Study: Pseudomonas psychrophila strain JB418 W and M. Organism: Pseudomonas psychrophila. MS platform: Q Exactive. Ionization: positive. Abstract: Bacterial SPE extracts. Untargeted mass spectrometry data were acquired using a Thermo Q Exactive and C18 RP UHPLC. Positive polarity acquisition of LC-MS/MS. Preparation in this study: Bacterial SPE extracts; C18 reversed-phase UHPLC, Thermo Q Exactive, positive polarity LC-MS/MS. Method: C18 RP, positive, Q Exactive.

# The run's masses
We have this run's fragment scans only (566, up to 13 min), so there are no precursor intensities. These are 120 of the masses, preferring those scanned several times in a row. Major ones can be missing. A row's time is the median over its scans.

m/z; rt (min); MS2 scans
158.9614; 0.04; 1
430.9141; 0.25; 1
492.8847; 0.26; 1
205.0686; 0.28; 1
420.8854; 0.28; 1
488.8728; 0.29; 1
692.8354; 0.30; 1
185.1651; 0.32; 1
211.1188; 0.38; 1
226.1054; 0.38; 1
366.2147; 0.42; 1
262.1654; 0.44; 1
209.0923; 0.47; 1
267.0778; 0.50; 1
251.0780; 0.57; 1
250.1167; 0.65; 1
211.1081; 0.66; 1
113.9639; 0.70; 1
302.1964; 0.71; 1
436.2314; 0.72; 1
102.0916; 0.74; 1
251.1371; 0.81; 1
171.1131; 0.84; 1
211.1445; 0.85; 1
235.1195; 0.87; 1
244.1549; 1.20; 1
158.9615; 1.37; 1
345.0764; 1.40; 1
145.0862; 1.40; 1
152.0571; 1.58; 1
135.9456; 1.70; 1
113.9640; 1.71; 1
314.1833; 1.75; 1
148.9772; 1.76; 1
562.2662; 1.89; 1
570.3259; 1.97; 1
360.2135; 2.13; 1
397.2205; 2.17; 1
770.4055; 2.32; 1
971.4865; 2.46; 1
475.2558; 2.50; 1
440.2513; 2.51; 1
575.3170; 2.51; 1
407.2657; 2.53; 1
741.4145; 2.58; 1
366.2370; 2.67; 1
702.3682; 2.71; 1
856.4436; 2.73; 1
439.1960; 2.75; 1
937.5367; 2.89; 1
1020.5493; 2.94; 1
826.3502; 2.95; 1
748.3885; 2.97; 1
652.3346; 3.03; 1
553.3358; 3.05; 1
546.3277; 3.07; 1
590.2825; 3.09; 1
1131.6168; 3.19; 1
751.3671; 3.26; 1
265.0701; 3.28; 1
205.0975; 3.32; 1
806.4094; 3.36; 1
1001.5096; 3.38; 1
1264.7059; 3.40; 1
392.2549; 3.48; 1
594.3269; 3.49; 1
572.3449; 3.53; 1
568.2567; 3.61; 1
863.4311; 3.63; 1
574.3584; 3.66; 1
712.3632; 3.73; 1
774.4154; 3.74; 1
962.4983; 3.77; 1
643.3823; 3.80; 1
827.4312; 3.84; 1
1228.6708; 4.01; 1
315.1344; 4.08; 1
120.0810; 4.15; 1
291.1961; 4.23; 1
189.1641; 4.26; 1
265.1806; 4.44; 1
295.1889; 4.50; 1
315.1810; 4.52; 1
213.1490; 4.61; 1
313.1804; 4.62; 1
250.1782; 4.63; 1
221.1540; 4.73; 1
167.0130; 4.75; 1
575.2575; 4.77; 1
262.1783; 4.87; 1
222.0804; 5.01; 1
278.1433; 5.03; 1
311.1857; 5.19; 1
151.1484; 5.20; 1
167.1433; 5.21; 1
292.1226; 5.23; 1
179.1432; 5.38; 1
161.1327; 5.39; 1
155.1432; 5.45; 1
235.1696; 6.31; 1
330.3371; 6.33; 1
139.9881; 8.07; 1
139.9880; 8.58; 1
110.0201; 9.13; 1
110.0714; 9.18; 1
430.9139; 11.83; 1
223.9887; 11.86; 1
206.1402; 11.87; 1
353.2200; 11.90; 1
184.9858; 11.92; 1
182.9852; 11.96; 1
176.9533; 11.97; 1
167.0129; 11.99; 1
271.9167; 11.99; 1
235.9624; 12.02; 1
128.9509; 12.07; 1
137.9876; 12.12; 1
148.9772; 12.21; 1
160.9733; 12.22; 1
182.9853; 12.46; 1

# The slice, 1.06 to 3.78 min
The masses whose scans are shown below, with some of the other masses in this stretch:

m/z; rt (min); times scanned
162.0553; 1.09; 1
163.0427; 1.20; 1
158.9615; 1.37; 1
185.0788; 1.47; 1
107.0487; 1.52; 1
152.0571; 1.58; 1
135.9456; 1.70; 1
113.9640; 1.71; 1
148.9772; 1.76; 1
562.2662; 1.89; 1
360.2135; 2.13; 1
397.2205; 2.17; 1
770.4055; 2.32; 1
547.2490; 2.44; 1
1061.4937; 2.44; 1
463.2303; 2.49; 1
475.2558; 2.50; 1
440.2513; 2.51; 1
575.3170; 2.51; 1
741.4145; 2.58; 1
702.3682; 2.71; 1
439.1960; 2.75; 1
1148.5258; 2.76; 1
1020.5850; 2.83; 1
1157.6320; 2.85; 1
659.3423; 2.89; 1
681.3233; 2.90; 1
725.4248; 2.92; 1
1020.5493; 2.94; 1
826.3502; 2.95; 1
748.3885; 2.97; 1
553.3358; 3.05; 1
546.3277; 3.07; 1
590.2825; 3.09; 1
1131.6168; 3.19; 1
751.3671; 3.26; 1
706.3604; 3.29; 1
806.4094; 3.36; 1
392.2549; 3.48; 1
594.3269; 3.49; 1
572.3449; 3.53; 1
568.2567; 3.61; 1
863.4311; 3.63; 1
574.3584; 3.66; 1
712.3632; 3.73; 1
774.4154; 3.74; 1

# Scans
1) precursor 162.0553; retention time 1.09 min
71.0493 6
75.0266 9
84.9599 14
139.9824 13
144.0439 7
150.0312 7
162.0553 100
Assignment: C9H8NO2+; most likely C9H7NO2 as [M+H]+. No structure assigned.

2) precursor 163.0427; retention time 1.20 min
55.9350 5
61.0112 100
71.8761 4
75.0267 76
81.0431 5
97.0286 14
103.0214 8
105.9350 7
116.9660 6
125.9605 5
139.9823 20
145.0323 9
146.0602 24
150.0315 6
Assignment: [M+H]+ of C6H10O3S; best candidate, uncertain: 5-methylsulfanyl-3-oxopentanoic acid, CSCCC(=O)CC(=O)O.
Peak formulas, by exact mass:
m/z 61.0112 C2H5S+
m/z 75.0267 C3H7S+ loss of C3H4O3
m/z 97.0286 C5H5O2+
m/z 103.0214 C4H7OS+ loss of C2H4O2
m/z 145.0323 C6H9O2S+ loss of H2O
Possible structures for C6H10O3S [M+H]+ (probability):
5-methylsulfanyl-3-oxopentanoic acid, CSCCC(=O)CC(=O)O 52%
other 48%

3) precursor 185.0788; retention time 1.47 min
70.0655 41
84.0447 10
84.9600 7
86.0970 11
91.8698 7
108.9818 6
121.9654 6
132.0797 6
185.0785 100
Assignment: No formula scored well. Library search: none.

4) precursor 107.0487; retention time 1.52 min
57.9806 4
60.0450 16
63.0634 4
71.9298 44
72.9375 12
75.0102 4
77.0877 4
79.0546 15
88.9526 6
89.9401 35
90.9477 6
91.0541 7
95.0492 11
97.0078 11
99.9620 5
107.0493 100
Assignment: Mass differences fit CO to 79.0546. By mass alone: 91.0541 C7H7+, 79.0546 C6H7+. No formula scored well. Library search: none.

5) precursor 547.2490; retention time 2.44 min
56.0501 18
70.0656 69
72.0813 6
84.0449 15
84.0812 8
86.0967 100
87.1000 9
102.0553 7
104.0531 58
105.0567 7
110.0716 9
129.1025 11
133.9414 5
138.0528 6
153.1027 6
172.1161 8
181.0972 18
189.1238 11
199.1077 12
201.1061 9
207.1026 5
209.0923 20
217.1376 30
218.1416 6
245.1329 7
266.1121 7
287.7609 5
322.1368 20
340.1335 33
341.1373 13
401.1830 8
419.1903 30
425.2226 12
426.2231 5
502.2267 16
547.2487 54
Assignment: C23H36N6NaO8+; most likely C23H36N6O8 as [M+Na]+. No structure assigned. Class: Polypeptides. A better scan would help confirm this.
Peak formulas, by exact mass:
m/z 56.0501 C3H6N+
m/z 70.0656 C4H8N+
m/z 72.0813 C4H10N+
m/z 84.0449 C4H6NO+
m/z 84.0812 C5H10N+
m/z 86.0967 C5H12N+
m/z 102.0553 C4H8NO2+
m/z 110.0716 C5H8N3+
m/z 129.1025 C6H13N2O+
m/z 138.0528 C5H9NNaO2+
m/z 153.1027 C8H13N2O+
m/z 181.0972 C9H13N2O2+
m/z 189.1238 C8H17N2O3+
m/z 199.1077 C9H15N2O3+
m/z 207.1026 C12H15O3+
m/z 209.0923 C10H13N2O3+
m/z 266.1121 C10H17N3NaO4+
m/z 322.1368 C10H20N5O7+
m/z 401.1830 C20H25N4O5+
m/z 502.2267 C22H33N5NaO7+ loss of CH3NO
m/z 547.2487 precursor
Possible structures for C23H36N6O8 [M+Na]+ (probability):
CCC(C)C(NC(=O)CNC(=O)C1CCC(=O)N1)C(=O)N1CCCC1C(=O)NC(CCC(N)=O)C(=O)O (in silico) 7%
CC(C)CC(NC(=O)CNC(=O)C1CCC(=O)N1)C(=O)N1CCCC1C(=O)NC(CCC(N)=O)C(=O)O (in silico) 3%
other 90%

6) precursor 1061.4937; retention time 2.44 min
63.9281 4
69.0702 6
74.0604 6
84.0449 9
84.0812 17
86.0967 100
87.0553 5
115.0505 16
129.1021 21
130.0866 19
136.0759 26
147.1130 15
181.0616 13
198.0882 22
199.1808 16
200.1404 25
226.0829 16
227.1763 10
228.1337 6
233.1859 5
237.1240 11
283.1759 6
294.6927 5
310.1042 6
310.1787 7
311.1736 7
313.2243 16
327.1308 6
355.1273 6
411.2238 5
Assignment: By mass alone: 147.1130 C6H15N2O2+, 136.0759 C8H10NO+, 130.0866 C6H12NO2+, 129.1021 C6H13N2O+, 115.0505 C4H7N2O2+, 86.0967 C5H12N+, 84.0812 C5H10N+, 84.0449 C4H6NO+, 74.0604 C3H8NO+, 69.0702 C5H9+. No formula scored well. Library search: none.

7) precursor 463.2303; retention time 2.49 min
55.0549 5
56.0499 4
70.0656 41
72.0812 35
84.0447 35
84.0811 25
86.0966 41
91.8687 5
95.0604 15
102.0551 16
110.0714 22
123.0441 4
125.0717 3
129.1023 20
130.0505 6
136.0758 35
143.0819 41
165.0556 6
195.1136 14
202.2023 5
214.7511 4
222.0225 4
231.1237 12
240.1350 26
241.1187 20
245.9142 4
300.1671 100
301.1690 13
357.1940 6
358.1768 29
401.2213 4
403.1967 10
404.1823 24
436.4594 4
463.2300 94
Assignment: C21H31N6O6+; most likely C21H30N6O6 as [M+H]+. No structure assigned.
Peak formulas, by exact mass:
m/z 55.0549 C4H7+
m/z 56.0499 C3H6N+
m/z 70.0656 C4H8N+
m/z 72.0812 C4H10N+
m/z 84.0447 C4H6NO+
m/z 84.0811 C5H10N+
m/z 86.0966 C5H12N+
m/z 95.0604 C5H7N2+
m/z 102.0551 C4H8NO2+
m/z 110.0714 C5H8N3+
m/z 129.1023 C6H13N2O+
m/z 130.0505 C5H8NO3+
m/z 136.0758 C8H10NO+
m/z 143.0819 C6H11N2O2+
m/z 165.0556 C9H9O3+
m/z 195.1136 C10H15N2O2+
m/z 202.2023 C9H24N5+
m/z 240.1350 C11H18N3O3+
m/z 241.1187 C11H17N2O4+
m/z 300.1671 C12H22N5O4+
m/z 358.1768 C19H24N3O4+
m/z 404.1823 C20H26N3O6+ loss of CH5N3
m/z 463.2300 precursor

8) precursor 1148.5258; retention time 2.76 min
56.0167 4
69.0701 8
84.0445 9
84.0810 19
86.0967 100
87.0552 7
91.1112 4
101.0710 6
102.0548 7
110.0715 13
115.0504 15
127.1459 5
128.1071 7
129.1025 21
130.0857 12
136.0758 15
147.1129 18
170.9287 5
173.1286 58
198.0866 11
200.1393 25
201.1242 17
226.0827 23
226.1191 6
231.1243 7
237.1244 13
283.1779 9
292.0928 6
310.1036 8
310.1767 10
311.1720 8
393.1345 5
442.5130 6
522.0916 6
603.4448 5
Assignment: By mass alone: 173.1286 C8H17N2O2+, 147.1129 C6H15N2O2+, 136.0758 C8H10NO+, 129.1025 C6H13N2O+, 128.1071 C7H14NO+, 115.0504 C4H7N2O2+, 110.0715 C5H8N3+, 102.0548 C4H8NO2+, 101.0710 C4H9N2O+, 87.0552 C3H7N2O+, 86.0967 C5H12N+, 84.0810 C5H10N+, 84.0445 C4H6NO+, 69.0701 C5H9+. No formula scored well. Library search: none.

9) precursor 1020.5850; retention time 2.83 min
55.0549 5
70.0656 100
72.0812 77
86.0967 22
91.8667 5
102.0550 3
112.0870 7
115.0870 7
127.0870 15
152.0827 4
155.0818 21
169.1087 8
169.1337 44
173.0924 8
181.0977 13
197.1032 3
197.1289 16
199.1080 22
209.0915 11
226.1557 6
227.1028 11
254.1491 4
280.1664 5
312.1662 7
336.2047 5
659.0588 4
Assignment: C46H78N13O13+; most likely C46H77N13O13 as [M+H]+. No structure assigned. Class: Polypeptides.
Peak formulas, by exact mass:
m/z 55.0549 C4H7+
m/z 70.0656 C4H8N+
m/z 72.0812 C4H10N+
m/z 86.0967 C5H12N+
m/z 112.0870 C5H10N3+
m/z 115.0870 C5H11N2O+
m/z 127.0870 C6H11N2O+
m/z 152.0827 C7H10N3O+
m/z 155.0818 C7H11N2O2+
m/z 169.1087 C7H13N4O+
m/z 169.1337 C9H17N2O+
m/z 173.0924 C7H13N2O3+
m/z 181.0977 C9H13N2O2+
m/z 197.1289 C10H17N2O2+
m/z 199.1080 C9H15N2O3+
m/z 226.1557 C11H20N3O2+
m/z 227.1028 C10H15N2O4+
m/z 280.1664 C14H22N3O3+

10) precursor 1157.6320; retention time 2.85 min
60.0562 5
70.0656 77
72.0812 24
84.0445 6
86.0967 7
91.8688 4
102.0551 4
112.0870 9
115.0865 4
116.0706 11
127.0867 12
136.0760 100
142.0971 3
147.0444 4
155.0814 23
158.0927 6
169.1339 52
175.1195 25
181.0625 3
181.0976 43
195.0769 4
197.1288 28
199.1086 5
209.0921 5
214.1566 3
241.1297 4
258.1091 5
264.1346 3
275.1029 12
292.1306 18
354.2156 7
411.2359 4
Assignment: Tentatively CC(C)CC(NC(=O)C(NC(=O)C1CCCN1C(=O)C(CCC(=O)O)NC(=O)C(CCC(N)=O)NC(=O)C(N)Cc1ccc(O)cc1)C(C)C)C(=O)NCC(=O)N1CCCC1C(=O)NC(C(=O)NC(CCCN=C(N)N)C(=O)O)C(C)C or a related isomer (C53H84N14O15, [M+H]+).
Peak formulas, by exact mass:
m/z 70.0656 C4H8N+
m/z 72.0812 C4H10N+
m/z 84.0445 C4H6NO+
m/z 86.0967 C5H12N+
m/z 102.0551 C4H8NO2+
m/z 112.0870 C5H10N3+
m/z 116.0706 C5H10NO2+
m/z 127.0867 C6H11N2O+
m/z 136.0760 C8H10NO+
m/z 155.0814 C7H11N2O2+
m/z 158.0927 C6H12N3O2+
m/z 169.1339 C9H17N2O+
m/z 175.1195 C6H15N4O2+
m/z 181.0976 C9H13N2O2+
m/z 197.1288 C10H17N2O2+
m/z 199.1086 C9H15N2O3+
m/z 209.0921 C10H13N2O3+
m/z 258.1091 C10H16N3O5+
m/z 275.1029 C14H15N2O4+
m/z 354.2156 C17H24N9+

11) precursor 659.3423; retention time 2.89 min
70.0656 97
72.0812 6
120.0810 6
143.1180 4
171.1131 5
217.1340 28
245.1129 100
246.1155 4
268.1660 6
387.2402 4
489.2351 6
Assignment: [M+H]+ of C32H46N6O9; probably CC(NC(=O)C(N)C(C)C)C(=O)N1CCCC1C(=O)NC(Cc1ccccc1)C(=O)N1CCCC1C(=O)NC(CCC(=O)O)C(=O)O or a near isomer. Class: Carboxylic acids and derivatives.
Peak formulas, by exact mass:
m/z 70.0656 C4H8N+
m/z 72.0812 C4H10N+
m/z 120.0810 C8H10N+
m/z 171.1131 C8H15N2O2+
m/z 217.1340 C13H17N2O+
m/z 245.1129 C10H17N2O5+
m/z 268.1660 C13H22N3O3+
m/z 489.2351 C24H33N4O7+

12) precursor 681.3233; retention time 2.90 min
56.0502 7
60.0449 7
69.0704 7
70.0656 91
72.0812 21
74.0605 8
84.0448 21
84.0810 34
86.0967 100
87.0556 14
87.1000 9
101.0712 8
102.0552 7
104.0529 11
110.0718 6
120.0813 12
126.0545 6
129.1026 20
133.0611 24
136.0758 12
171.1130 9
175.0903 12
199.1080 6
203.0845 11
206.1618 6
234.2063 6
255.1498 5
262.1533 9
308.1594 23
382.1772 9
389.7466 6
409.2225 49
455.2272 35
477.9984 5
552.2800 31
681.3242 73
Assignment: Elutes with scan 11, and the two masses fit one molecule, C32H46N6O9, as [M+H]+ there and [M+Na]+ here. Tentatively CC(NC(=O)C(N)C(C)C)C(=O)N1CCCC1C(=O)NC(Cc1ccccc1)C(=O)N1CCCC1C(=O)NC(CCC(=O)O)C(=O)O or a related isomer (C32H46N6O9, [M+Na]+). Class: Carboxylic acids and derivatives. Another ion of the same compound would help confirm this.
Peak formulas, by exact mass:
m/z 56.0502 C3H6N+
m/z 60.0449 C2H6NO+
m/z 69.0704 C5H9+
m/z 70.0656 C4H8N+
m/z 72.0812 C4H10N+
m/z 74.0605 C3H8NO+
m/z 84.0448 C4H6NO+
m/z 84.0810 C5H10N+
m/z 86.0967 C5H12N+
m/z 87.0556 C3H7N2O+
m/z 101.0712 C4H9N2O+
m/z 102.0552 C4H8NO2+
m/z 110.0718 C5H8N3+
m/z 120.0813 C8H10N+
m/z 126.0545 C6H8NO2+
m/z 129.1026 C6H13N2O+
m/z 133.0611 C4H9N2O3+
m/z 136.0758 C8H10NO+
m/z 171.1130 C8H15N2O2+
m/z 199.1080 C9H15N2O3+
m/z 206.1618 C7H20N5O2+
m/z 234.2063 C12H28NO3+
m/z 255.1498 C16H19N2O+
m/z 262.1533 C12H21N3NaO2+
m/z 308.1594 C13H23N3NaO4+
m/z 382.1772 C21H24N3O4+
m/z 552.2800 C27H39N5NaO6+
m/z 681.3242 precursor

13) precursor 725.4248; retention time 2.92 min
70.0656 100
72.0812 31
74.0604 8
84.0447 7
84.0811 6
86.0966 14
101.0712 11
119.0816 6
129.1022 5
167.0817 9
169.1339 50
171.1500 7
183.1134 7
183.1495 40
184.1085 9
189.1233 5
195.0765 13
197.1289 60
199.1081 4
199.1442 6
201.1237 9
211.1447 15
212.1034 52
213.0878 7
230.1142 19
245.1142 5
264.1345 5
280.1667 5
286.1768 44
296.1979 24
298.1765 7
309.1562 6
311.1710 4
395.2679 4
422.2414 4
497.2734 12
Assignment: By mass alone: 171.1500 C9H19N2O+, 169.1339 C9H17N2O+, 167.0817 C8H11N2O2+, 119.0816 C4H11N2O2+, 101.0712 C4H9N2O+, 86.0966 C5H12N+, 84.0811 C5H10N+, 84.0447 C4H6NO+, 74.0604 C3H8NO+, 72.0812 C4H10N+, 70.0656 C4H8N+. Formula candidates: C38H57N6O8+ 0.08. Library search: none.

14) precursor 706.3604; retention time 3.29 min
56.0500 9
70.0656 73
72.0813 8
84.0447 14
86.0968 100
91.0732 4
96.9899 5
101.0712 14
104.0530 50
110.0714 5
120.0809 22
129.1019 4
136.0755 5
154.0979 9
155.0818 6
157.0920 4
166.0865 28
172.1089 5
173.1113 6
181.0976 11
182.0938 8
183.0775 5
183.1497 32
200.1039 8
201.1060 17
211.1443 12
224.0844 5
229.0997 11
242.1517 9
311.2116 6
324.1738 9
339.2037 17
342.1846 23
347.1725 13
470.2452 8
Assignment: [M+H]+ of C33H51N7O8S; probably CCC(C)C(NC(=O)C1CCCN1C(=O)C(N)CCSC)C(=O)NC(CCC(N)=O)C(=O)NC(C)C(=O)NC(Cc1ccccc1)C(=O)O or a near isomer.
Peak formulas, by exact mass:
m/z 56.0500 C3H6N+
m/z 70.0656 C4H8N+
m/z 72.0813 C4H10N+
m/z 84.0447 C4H6NO+
m/z 86.0968 C5H12N+
m/z 101.0712 C4H9N2O+
m/z 104.0530 C4H10NS+
m/z 110.0714 C5H8N3+
m/z 120.0809 C8H10N+
m/z 129.1019 C6H13N2O+
m/z 136.0755 C8H10NO+
m/z 154.0979 C7H12N3O+
m/z 155.0818 C7H11N2O2+
m/z 172.1089 C7H14N3O2+
m/z 173.1113 C8H17N2S+
m/z 181.0976 C9H13N2O2+
m/z 183.0775 C8H11N2O3+
m/z 183.1497 C10H19N2O+
m/z 200.1039 C8H14N3O3+
m/z 201.1060 C9H17N2OS+
m/z 211.1443 C11H19N2O2+
m/z 229.0997 C8H15N5OS+•
m/z 324.1738 C16H26N3O2S+
m/z 339.2037 C16H27N4O4+
m/z 342.1846 C16H28N3O3S+
m/z 347.1725 C17H23N4O4+

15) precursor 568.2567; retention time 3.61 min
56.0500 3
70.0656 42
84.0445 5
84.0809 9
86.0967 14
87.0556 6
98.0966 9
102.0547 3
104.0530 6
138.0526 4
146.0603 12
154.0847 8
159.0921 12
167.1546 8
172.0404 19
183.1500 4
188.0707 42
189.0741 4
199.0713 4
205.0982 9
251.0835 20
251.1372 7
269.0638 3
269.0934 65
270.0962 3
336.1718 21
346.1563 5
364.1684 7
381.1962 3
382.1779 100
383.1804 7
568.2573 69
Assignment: Best ion formula, uncertain: C27H39N5NaO5S+.
Peak formulas, by exact mass:
m/z 70.0656 C4H8N+
m/z 84.0445 C4H6NO+
m/z 84.0809 C5H10N+
m/z 86.0967 C5H12N+
m/z 87.0556 C3H7N2O+
m/z 98.0966 C6H12N+
m/z 104.0530 C4H10NS+
m/z 146.0603 C9H8NO+
m/z 154.0847 C6H13NNaO2+
m/z 159.0921 C10H11N2+
m/z 167.1546 C10H19N2+
m/z 183.1500 C10H19N2O+
m/z 188.0707 C11H10NO2+
m/z 199.0713 C8H11N2O4+
m/z 251.1372 C11H20N2NaO3+
m/z 568.2573 precursor

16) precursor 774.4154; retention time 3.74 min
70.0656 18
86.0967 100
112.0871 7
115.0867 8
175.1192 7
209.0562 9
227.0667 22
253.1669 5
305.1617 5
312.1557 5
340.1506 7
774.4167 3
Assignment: Best ion formula, uncertain: C36H56N9O10+.
Peak formulas, by exact mass:
m/z 70.0656 C4H8N+
m/z 86.0967 C5H12N+
m/z 112.0871 C5H10N3+
m/z 115.0867 C5H11N2O+
m/z 175.1192 C6H15N4O2+
m/z 209.0562 C9H9N2O4+
m/z 227.0667 C9H11N2O5+
m/z 253.1669 C12H21N4O2+
m/z 305.1617 C15H21N4O3+
m/z 312.1557 C14H22N3O5+
m/z 340.1506 C15H22N3O6+
m/z 774.4167 precursor

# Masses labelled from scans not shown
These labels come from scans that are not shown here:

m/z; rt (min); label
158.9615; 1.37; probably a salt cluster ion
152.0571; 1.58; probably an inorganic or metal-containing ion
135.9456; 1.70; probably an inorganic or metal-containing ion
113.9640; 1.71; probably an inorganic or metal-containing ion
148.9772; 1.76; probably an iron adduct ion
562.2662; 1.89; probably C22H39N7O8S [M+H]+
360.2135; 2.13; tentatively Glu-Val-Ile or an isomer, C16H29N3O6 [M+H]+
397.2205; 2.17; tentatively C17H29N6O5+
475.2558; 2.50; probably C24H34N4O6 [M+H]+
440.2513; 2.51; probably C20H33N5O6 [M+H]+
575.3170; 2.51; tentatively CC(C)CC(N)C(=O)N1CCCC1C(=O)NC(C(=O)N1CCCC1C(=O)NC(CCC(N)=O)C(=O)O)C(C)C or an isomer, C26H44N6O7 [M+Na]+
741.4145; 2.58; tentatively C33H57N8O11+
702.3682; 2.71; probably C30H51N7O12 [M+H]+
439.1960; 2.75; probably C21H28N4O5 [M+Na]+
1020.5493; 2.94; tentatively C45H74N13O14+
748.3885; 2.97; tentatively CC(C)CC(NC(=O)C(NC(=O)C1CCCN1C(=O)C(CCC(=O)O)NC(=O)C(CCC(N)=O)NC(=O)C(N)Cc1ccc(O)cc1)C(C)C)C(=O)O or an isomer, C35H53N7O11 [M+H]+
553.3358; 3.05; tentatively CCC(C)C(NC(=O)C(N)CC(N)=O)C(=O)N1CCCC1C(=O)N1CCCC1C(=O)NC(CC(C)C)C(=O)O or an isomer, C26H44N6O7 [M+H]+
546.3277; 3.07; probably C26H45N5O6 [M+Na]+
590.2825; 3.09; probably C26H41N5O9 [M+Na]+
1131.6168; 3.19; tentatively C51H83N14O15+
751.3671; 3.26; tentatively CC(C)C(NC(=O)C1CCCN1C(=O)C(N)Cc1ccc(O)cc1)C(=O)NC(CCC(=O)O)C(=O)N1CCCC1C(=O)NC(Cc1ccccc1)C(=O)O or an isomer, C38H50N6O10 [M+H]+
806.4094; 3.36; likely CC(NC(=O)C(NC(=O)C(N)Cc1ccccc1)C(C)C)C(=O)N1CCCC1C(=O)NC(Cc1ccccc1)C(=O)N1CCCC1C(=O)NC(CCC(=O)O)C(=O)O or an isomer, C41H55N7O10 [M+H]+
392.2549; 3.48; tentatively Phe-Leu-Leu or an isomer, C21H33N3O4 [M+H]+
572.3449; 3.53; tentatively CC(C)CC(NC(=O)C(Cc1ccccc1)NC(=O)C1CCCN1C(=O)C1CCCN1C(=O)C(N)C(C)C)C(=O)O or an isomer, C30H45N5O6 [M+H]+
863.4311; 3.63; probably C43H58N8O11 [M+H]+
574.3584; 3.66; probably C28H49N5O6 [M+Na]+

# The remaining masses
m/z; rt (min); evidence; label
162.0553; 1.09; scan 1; probably C9H7NO2 [M+H]+
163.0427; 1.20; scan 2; tentatively 5-methylsulfanyl-3-oxopentanoic acid, C6H10O3S [M+H]+
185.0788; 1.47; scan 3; unknown
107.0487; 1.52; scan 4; unknown
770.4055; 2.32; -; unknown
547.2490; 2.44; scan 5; probably C23H36N6O8 [M+Na]+
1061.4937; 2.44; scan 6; unknown
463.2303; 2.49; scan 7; probably C21H30N6O6 [M+H]+
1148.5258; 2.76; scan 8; unknown
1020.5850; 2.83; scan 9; probably C46H77N13O13 [M+H]+
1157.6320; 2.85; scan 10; tentatively CC(C)CC(NC(=O)C(NC(=O)C1CCCN1C(=O)C(CCC(=O)O)NC(=O)C(CCC(N)=O)NC(=O)C(N)Cc1ccc(O)cc1)C(C)C)C(=O)NCC(=O)N1CCCC1C(=O)NC(C(=O)NC(CCCN=C(N)N)C(=O)O)C(C)C or an isomer, C53H84N14O15 [M+H]+
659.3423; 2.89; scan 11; likely CC(NC(=O)C(N)C(C)C)C(=O)N1CCCC1C(=O)NC(Cc1ccccc1)C(=O)N1CCCC1C(=O)NC(CCC(=O)O)C(=O)O or an isomer, C32H46N6O9 [M+H]+
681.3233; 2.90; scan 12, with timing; probably [M+Na]+ of the molecule that gives 659.3423 (C32H46N6O9)
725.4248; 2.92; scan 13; unknown
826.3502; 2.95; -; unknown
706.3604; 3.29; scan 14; likely CCC(C)C(NC(=O)C1CCCN1C(=O)C(N)CCSC)C(=O)NC(CCC(N)=O)C(=O)NC(C)C(=O)NC(Cc1ccccc1)C(=O)O or an isomer, C33H51N7O8S [M+H]+
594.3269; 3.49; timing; probably [M+Na]+ of the molecule that gives 572.3449 (C30H45N5O6)
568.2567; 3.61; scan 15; tentatively C27H39N5NaO5S+
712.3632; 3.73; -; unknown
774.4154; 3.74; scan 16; tentatively C36H56N9O10+

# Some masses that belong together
- At 2.89 min, 2 masses probably come from one molecule, likely CC(NC(=O)C(N)C(C)C)C(=O)N1CCCC1C(=O)NC(Cc1ccccc1)C(=O)N1CCCC1C(=O)NC(CCC(=O)O)C(=O)O or an isomer (C32H46N6O9): 659.3423 [M+H]+ and 681.3233 [M+Na]+.
- At 3.53 min, 2 masses probably come from one molecule, tentatively CC(C)CC(NC(=O)C(Cc1ccccc1)NC(=O)C1CCCN1C(=O)C1CCCN1C(=O)C(N)C(C)C)C(=O)O or an isomer (C30H45N5O6): 572.3449 [M+H]+ and 594.3269 [M+Na]+.